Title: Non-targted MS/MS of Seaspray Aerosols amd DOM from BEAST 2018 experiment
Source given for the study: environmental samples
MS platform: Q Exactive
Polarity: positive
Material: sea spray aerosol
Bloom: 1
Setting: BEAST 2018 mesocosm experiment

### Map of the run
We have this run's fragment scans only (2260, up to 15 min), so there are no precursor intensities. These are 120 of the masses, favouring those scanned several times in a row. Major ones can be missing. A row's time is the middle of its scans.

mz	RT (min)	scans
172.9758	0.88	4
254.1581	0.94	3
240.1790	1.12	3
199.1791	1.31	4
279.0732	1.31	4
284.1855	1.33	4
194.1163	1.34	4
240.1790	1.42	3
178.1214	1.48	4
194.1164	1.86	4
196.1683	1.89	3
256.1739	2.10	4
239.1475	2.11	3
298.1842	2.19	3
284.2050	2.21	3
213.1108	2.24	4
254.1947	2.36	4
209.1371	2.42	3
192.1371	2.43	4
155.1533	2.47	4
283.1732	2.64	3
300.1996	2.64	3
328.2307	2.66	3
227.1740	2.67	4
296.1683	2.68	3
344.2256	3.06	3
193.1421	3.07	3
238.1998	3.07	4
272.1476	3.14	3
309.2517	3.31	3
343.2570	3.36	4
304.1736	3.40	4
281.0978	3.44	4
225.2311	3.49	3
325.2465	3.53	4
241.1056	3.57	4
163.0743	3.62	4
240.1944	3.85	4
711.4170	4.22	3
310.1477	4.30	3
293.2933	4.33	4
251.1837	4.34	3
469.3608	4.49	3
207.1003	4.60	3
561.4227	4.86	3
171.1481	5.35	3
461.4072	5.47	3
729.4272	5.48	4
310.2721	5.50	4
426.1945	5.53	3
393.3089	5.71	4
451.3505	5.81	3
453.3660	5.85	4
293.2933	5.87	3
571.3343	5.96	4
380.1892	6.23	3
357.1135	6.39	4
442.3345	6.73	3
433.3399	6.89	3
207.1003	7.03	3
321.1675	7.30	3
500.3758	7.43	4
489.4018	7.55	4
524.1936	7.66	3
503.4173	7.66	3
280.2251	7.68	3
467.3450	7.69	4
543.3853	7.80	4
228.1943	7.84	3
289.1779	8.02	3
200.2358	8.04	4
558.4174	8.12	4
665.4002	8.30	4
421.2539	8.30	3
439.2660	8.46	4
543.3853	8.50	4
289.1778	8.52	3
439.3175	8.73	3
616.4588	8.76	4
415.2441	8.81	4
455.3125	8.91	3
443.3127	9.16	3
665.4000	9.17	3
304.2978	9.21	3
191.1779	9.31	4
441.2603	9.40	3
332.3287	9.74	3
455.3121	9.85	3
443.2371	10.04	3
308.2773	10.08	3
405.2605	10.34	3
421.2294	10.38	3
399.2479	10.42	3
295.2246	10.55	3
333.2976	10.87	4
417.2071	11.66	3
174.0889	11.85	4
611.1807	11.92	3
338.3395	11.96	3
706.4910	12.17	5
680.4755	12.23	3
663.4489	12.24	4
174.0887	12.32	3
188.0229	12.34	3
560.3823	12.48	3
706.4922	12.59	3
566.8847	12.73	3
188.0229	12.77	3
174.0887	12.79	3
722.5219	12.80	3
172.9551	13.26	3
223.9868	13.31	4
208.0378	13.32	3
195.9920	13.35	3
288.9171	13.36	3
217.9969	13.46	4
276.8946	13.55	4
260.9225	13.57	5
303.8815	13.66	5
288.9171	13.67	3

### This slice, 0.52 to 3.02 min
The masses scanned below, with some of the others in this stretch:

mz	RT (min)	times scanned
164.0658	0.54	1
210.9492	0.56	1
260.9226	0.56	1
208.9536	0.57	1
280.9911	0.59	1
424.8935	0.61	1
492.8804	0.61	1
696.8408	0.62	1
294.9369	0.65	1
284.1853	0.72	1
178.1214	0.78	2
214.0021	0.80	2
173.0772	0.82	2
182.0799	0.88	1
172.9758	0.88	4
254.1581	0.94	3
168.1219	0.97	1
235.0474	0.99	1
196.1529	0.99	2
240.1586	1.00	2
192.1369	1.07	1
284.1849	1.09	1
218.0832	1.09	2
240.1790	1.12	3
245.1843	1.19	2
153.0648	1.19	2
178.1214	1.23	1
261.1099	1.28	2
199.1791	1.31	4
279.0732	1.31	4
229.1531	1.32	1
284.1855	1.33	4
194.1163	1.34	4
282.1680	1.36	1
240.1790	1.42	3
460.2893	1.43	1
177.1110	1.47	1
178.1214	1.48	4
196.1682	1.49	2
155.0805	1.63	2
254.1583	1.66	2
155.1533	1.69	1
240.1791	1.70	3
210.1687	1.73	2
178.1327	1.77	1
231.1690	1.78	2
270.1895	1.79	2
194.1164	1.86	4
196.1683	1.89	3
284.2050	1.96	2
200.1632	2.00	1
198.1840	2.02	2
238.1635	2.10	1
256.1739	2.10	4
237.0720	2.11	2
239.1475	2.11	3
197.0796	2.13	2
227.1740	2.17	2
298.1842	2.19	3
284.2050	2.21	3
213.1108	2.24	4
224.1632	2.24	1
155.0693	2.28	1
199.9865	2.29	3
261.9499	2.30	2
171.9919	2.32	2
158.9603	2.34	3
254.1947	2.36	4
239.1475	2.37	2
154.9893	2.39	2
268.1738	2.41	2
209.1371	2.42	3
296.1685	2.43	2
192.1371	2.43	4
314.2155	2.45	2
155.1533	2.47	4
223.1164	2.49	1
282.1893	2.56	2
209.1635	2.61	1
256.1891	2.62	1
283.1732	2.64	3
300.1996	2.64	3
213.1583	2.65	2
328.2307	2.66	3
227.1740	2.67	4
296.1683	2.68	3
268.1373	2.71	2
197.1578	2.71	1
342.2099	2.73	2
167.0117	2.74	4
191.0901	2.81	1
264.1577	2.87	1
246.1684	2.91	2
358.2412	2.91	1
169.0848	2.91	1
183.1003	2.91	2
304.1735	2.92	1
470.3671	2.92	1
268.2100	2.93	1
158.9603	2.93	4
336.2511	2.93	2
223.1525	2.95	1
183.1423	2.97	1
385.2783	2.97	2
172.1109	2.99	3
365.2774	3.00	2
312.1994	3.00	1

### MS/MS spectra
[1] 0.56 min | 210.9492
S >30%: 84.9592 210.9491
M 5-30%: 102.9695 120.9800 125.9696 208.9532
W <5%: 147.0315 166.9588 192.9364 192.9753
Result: Likely inorganic or metal-containing ion. Confidence 0.80.

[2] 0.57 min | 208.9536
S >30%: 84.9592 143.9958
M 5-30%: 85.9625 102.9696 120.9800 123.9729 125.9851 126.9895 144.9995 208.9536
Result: Likely inorganic or metal-containing ion. Confidence 0.80.

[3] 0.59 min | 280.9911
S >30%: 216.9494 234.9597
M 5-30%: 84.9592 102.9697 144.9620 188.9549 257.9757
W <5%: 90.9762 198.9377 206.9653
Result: Likely inorganic or metal-containing ion. Confidence 0.80.

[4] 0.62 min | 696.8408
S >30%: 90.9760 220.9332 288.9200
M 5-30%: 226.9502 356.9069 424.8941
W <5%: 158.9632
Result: Likely inorganic or metal-containing ion. Confidence 0.80.

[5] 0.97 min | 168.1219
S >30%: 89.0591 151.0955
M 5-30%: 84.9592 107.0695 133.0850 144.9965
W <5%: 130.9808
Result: Mass differences fit NH3 to 151.0955, H2O + NH3 to 133.0850. Likely Triethylene glycol, OCCOCCOCCO (C6H14O4, [M+NH4]+). Confidence 0.80. Class: Organooxygen compounds.
Possible structures for C6H14O4 [M+NH4]+ (probability): Triethylene glycol, OCCOCCOCCO, p=0.80 | none of these, p=0.20

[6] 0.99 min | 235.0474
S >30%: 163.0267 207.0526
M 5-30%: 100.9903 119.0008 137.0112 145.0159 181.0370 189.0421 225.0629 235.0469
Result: Likely metal adduct ion. Confidence 0.90.

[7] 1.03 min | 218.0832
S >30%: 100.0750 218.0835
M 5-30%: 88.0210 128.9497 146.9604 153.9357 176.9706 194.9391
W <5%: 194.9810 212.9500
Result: By mass alone: 100.0750 C5H10NO+. Ranked ion formulas (unconfirmed): C9H16NO3S+ 0.25.

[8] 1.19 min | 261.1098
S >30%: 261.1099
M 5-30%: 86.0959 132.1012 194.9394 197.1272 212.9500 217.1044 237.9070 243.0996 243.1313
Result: Mass differences fit H2O to 243.0996. By mass alone: 132.1012 C6H14NO2+, 86.0959 C5H12N+. Commonly read as 86.0959 (leucine or isoleucine immonium), though other structures fit.

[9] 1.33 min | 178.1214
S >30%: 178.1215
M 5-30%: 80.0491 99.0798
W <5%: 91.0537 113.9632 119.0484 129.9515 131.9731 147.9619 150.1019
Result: Peaks explained: 119.0484 C8H7O+, 99.0798 C6H11O+, 80.0491 C5H6N+. Tentatively 6-pyridin-1-ium-1-ylhexan-2-one, CC(=O)CCCC[n+]1ccccc1 (C11H16NO, [M]+). Confidence 0.63.
Possible structures for C11H16NO [M]+ (probability): 6-pyridin-1-ium-1-ylhexan-2-one, CC(=O)CCCC[n+]1ccccc1, p=0.63 | none of these, p=0.37

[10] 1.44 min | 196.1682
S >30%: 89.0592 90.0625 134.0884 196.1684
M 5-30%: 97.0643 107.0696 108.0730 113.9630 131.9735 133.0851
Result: Best ion formula, uncertain: C12H22NO+. The call may need more than this one scan. Some main peaks are unassigned, so the spectrum may be mixed.

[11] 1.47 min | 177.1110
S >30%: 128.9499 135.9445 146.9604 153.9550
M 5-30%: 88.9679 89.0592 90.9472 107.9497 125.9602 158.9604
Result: Likely inorganic or metal-containing ion. Confidence 0.80.

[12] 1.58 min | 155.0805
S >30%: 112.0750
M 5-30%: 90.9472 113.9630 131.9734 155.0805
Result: Mass differences fit HNCO to 112.0750. Best ion formula, uncertain: C7H11N2O2+. Confidence 0.87.

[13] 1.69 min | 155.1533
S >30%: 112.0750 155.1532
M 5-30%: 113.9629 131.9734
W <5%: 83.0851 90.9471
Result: By mass alone: 83.0851 C6H11+.

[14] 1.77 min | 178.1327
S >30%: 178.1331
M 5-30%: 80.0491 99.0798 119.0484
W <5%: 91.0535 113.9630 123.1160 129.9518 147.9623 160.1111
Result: Best ion formula, uncertain: C10H16N3+. The call may need more than this one scan.

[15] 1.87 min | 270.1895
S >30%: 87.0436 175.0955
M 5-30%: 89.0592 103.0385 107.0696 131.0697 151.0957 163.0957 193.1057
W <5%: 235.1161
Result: Assigned ions: 193.1057 C8H17O5+, 175.0955 C8H15O4+, 151.0957 C6H15O4+, 87.0436 C4H7O2+. C11H28NO6+; most likely C11H24O6 as [M+NH4]+. No structure assigned. Confidence 0.73.

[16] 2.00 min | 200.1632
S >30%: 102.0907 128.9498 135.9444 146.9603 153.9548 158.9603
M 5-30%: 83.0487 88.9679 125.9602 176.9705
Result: Best ion formula, uncertain: C11H22NO2+. The call may need more than this one scan. Some main peaks are unassigned, so the spectrum may be mixed.

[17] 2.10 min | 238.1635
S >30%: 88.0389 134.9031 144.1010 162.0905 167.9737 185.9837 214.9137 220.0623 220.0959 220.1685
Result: The ion is C10H24NO5+. Another ion of the same compound would help confirm this.

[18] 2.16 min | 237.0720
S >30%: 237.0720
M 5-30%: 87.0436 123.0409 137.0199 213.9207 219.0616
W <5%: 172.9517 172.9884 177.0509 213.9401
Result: Mass differences fit H2O to 219.0616, C2H4O2 to 177.0509. Best ion formula, uncertain: C10H14NaO5+. Another ion of the same compound would help confirm this. Confidence 0.82.

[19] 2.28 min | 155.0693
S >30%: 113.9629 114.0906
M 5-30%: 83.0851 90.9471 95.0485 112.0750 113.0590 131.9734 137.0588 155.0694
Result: Mass differences fit H2O to 137.0588, C2H2O to 113.0590. Fragment formulas: 137.0588 C8H9O2+, 113.0590 C6H9O2+, 83.0851 C6H11+. Best ion formula, uncertain: C8H11O3+.

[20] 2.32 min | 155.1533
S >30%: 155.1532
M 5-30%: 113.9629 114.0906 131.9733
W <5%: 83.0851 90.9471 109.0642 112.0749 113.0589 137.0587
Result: By mass alone: 83.0851 C6H11+.

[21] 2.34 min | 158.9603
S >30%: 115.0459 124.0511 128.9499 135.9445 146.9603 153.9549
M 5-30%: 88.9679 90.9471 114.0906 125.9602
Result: Likely inorganic or metal-containing ion. Confidence 0.80.

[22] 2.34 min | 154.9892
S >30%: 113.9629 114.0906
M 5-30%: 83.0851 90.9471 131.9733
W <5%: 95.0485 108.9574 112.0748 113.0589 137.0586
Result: Reads as iron adduct ion (FeC4H7N2O+). A better scan would help confirm this. Confidence 0.90.

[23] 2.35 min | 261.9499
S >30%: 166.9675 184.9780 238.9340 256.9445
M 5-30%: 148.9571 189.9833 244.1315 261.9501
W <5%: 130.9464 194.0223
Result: Likely inorganic or metal-containing ion. Confidence 0.80.

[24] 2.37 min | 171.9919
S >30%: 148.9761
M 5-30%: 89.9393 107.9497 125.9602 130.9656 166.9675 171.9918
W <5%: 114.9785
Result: Likely inorganic or metal-containing ion. Confidence 0.80.

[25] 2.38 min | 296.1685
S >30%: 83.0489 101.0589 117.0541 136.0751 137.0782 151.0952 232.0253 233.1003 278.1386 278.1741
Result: Best ion formula, uncertain: C12H26NO7+. The call may need more than this one scan.

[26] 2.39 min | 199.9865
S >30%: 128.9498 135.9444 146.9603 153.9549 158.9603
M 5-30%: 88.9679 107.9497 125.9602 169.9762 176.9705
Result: Likely inorganic or metal-containing ion. Confidence 0.80.

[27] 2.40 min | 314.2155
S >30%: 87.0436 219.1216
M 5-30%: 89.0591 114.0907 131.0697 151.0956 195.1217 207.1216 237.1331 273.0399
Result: Best ion formula, uncertain: C13H32NO7+. The call may need more than this one scan. Confidence 0.63.
Possible structures for C13H28O7 [M+NH4]+ (probability): hexaethylene glycol monomethyl ether, COCCOCCOCCOCCOCCOCCO, p=0.18 | OCCCOCCOCCOCCOCCOCCO, p=0.04 | none of these, p=0.78

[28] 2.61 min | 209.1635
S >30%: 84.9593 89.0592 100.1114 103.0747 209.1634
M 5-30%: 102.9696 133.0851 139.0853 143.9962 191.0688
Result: The ion is C12H21N2O+. A better scan would help confirm this. Some main peaks are unassigned, so the spectrum may be mixed.

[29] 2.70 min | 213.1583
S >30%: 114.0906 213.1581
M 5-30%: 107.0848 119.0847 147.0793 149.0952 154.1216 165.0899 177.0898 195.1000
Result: Assigned product ions: 154.1216 C9H16NO+, 119.0847 C9H11+, 114.0906 C6H12NO+. C11H21N2O2+; most likely C11H20N2O2 as [M+H]+. No structure assigned. Confidence 0.85.

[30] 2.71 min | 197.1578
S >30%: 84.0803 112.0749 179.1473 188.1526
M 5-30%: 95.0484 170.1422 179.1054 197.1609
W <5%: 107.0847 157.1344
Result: Mass differences fit H2O to 179.1473.

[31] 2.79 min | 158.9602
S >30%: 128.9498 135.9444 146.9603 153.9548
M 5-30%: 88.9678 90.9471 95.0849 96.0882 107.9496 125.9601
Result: Likely inorganic or metal-containing ion. Confidence 0.80.

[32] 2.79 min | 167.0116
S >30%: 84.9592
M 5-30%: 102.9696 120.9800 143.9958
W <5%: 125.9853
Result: Likely inorganic or metal-containing ion. Confidence 0.80.

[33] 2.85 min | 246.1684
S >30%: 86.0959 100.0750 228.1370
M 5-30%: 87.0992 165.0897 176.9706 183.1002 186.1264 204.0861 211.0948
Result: The ion is C12H24NO4+. A better scan would help confirm this.

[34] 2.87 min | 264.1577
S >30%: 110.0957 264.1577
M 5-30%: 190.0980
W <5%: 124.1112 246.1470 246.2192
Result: The ion is C15H22NO3+. Confidence 1.00.

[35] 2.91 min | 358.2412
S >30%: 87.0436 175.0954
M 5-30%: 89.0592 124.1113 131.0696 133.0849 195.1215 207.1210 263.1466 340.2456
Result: Best ion formula, uncertain: C15H36NO8+. The call may need more than this one scan. Confidence 0.64.

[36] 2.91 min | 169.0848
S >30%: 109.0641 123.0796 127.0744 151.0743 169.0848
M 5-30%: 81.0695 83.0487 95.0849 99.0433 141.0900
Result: Mass differences fit H2O to 151.0743, C2H2O to 127.0744, CH2O2 to 123.0796, C2H4O2 to 109.0641. Best ion formula, uncertain: C9H13O3+. The call may need more than this one scan. Confidence 0.72.
Possible structures for C9H12O3 [M+H]+ (probability): 3-methyl-4,7-dioxooct-2-enal, CC(=O)CCC(=O)C(C)=CC=O, p=0.04 | 3-acetyl-4-methylhex-3-ene-2,5-dione, CC(=O)C(C)=C(C(C)=O)C(C)=O, p=0.03 | 4-acetylhept-3-ene-2,6-dione, CC(=O)C=C(CC(C)=O)C(C)=O, p=0.03 | CC(=O)C1=C(C)OC2OCCC12, p=0.03 | none of these, p=0.87

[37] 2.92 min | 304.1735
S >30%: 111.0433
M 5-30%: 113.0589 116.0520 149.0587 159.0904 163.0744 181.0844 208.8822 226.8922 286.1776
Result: Best ion formula, uncertain: C14H26NO6+. The call may need more than this one scan. Confidence 0.67.

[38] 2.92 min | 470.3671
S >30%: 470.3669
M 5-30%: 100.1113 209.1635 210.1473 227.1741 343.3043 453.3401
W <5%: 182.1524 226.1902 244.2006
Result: Assigned product ions: 453.3401 C24H45N4O4+, 210.1473 C12H20NO2+, 209.1635 C12H21N2O+, 100.1113 C6H14N+. C24H48N5O4+; most likely C24H47N5O4 as [M+H]+. No structure assigned. Confidence 0.99.

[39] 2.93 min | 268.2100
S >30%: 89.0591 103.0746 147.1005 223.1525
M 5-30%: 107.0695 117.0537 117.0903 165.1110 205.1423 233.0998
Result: Mass differences fit C2H7N to 223.1525. Fragments: 223.1525 C10H23O5+, 147.1005 C7H15O3+, 89.0591 C4H9O2+. C12H30NO5+; most likely C12H26O5 as [M+NH4]+. No structure assigned. Confidence 0.82. Class: Organooxygen compounds.

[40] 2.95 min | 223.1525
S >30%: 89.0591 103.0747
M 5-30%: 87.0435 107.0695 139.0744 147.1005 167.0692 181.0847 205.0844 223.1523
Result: Fragments: 103.0747 C5H11O2+, 89.0591 C4H9O2+. C10H23O5+; most likely C10H22O5 as [M+H]+. No structure assigned. Confidence 0.95. Class: Organooxygen compounds.
Possible structures for C10H22O5 [M+H]+ (probability): CC(O)COC(C)COCCOCCO (in silico), p=0.16 | 2-[2-[2-(2-hydroxyethoxy)ethoxy]propoxy]propan-1-ol, CC(CO)OCC(C)OCCOCCO, p=0.08 | CC(CO)OC(C)COCCOCCO (in silico), p=0.03 | none of these, p=0.73

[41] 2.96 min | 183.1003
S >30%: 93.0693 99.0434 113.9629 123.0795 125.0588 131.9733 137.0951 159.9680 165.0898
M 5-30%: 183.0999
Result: Mass differences fit H2O to 165.0898, CH2O2 to 137.0951, C2H4O2 to 123.0795. Assigned product ions: 165.0898 C10H13O2+, 125.0588 C7H9O2+. C10H15O3+; most likely C10H14O3 as [M+H]+. No structure assigned. Confidence 0.72.

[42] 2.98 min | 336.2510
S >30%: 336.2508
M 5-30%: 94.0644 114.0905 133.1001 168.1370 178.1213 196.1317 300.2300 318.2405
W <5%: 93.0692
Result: Fragments: 318.2405 C20H32NO2+, 178.1213 C11H16NO+, 114.0905 C6H12NO+. The ion is C20H34NO3+. Confidence 1.00.

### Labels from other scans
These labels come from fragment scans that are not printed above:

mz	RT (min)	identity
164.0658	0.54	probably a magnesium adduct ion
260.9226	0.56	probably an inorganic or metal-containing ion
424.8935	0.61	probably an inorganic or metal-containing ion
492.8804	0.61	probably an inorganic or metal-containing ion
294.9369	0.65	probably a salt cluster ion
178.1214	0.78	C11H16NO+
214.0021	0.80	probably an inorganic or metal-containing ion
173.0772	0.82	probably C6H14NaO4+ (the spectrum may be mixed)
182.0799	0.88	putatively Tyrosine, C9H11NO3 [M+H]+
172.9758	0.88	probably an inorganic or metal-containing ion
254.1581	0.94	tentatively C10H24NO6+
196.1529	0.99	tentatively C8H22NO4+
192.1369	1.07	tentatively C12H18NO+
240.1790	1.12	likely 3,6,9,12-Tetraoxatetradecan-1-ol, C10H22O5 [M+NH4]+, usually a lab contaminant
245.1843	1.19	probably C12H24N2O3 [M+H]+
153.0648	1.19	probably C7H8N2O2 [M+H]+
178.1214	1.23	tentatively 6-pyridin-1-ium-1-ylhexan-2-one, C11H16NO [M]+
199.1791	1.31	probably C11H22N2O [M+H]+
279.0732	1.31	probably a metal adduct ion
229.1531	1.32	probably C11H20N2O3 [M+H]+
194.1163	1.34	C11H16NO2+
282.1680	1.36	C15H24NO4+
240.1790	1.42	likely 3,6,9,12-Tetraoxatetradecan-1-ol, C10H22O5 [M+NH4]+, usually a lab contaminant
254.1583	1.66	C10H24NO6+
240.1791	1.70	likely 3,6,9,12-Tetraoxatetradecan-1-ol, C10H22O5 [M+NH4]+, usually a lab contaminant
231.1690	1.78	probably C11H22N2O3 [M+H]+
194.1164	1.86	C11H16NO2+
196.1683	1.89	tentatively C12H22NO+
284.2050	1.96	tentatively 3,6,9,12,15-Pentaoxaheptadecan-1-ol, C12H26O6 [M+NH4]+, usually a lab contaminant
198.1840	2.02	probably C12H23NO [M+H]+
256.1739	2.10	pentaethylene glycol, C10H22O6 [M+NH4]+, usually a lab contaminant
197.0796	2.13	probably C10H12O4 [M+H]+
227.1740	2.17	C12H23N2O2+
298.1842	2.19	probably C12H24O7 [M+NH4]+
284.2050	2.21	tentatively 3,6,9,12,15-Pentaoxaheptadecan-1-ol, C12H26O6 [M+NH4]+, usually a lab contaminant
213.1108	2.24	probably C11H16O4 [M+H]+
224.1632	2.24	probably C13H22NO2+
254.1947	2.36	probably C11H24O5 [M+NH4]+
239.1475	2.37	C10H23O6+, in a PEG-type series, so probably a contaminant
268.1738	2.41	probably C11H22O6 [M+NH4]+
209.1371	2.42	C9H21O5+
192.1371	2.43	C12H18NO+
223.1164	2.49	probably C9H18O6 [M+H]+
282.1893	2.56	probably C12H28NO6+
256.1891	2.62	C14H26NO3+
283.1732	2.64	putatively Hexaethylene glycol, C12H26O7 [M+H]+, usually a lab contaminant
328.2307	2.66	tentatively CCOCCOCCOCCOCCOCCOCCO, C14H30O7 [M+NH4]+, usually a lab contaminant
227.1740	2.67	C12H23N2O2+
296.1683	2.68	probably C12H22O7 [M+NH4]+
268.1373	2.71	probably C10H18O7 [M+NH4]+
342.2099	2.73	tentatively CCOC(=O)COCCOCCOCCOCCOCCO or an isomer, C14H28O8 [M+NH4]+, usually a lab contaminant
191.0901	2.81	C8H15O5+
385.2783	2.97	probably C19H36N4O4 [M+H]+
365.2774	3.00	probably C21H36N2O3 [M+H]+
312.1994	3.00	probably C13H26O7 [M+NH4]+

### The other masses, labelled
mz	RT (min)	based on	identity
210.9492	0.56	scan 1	probably an inorganic or metal-containing ion
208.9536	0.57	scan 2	probably an inorganic or metal-containing ion
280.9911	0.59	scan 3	probably an inorganic or metal-containing ion
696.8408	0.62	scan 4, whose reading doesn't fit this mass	unknown
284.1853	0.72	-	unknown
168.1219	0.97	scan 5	likely Triethylene glycol, C6H14O4 [M+NH4]+, usually a lab contaminant
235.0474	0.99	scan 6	probably a metal adduct ion
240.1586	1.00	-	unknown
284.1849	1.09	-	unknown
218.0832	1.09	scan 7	unknown
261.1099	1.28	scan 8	unknown
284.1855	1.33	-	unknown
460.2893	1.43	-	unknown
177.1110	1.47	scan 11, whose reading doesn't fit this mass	unknown
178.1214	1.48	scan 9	tentatively 6-pyridin-1-ium-1-ylhexan-2-one, C11H16NO [M]+
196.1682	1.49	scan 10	tentatively C12H22NO+ (the spectrum may be mixed)
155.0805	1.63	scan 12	tentatively C7H11N2O2+
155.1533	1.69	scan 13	unknown
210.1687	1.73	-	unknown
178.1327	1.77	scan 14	tentatively C10H16N3+
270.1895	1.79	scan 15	probably C11H24O6 [M+NH4]+
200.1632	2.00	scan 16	tentatively C11H22NO2+ (the spectrum may be mixed)
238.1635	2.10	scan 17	probably C10H24NO5+
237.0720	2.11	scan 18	tentatively C10H14NaO5+
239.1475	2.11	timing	probably [M+H]+ of the molecule that gives 256.1739 (pentaethylene glycol), usually a lab contaminant
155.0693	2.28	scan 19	tentatively C8H11O3+
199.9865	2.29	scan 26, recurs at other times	probably an inorganic or metal-containing ion (perhaps background, or a peak's tail)
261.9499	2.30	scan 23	probably an inorganic or metal-containing ion
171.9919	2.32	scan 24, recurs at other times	probably an inorganic or metal-containing ion (perhaps background, or a peak's tail)
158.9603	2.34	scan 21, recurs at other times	probably an inorganic or metal-containing ion (perhaps background, or a peak's tail)
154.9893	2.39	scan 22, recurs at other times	probably an iron adduct ion (perhaps background, or a peak's tail)
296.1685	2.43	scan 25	tentatively C12H26NO7+
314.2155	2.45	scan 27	tentatively C13H32NO7+
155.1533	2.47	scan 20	unknown
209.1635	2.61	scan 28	probably C12H21N2O+ (the spectrum may be mixed)
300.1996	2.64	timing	probably [M+NH4]+ of the molecule that gives 283.1732 (putatively Hexaethylene glycol), usually a lab contaminant
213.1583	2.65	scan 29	probably C11H20N2O2 [M+H]+
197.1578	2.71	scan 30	unknown
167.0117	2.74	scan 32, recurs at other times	probably an inorganic or metal-containing ion (perhaps background, or a peak's tail)
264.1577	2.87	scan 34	C15H22NO3+
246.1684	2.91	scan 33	probably C12H24NO4+
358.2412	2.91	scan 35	tentatively C15H36NO8+
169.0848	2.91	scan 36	tentatively C9H13O3+
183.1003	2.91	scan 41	probably C10H14O3 [M+H]+
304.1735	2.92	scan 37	tentatively C14H26NO6+
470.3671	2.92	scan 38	probably C24H47N5O4 [M+H]+
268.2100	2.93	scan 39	probably C12H26O5 [M+NH4]+
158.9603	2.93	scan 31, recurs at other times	probably an inorganic or metal-containing ion (perhaps background, or a peak's tail)
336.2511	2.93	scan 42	C20H34NO3+
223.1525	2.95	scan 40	probably C10H22O5 [M+H]+
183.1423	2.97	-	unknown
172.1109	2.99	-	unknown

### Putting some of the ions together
- At 2.10 min, 2 masses probably come from one molecule, pentaethylene glycol (C10H22O6), usually a lab contaminant: 256.1739 [M+NH4]+ and 239.1475 [M+H]+.
- At 2.64 min, 2 masses probably come from one molecule, putatively Hexaethylene glycol (C12H26O7), usually a lab contaminant: 283.1732 [M+H]+ and 300.1996 [M+NH4]+.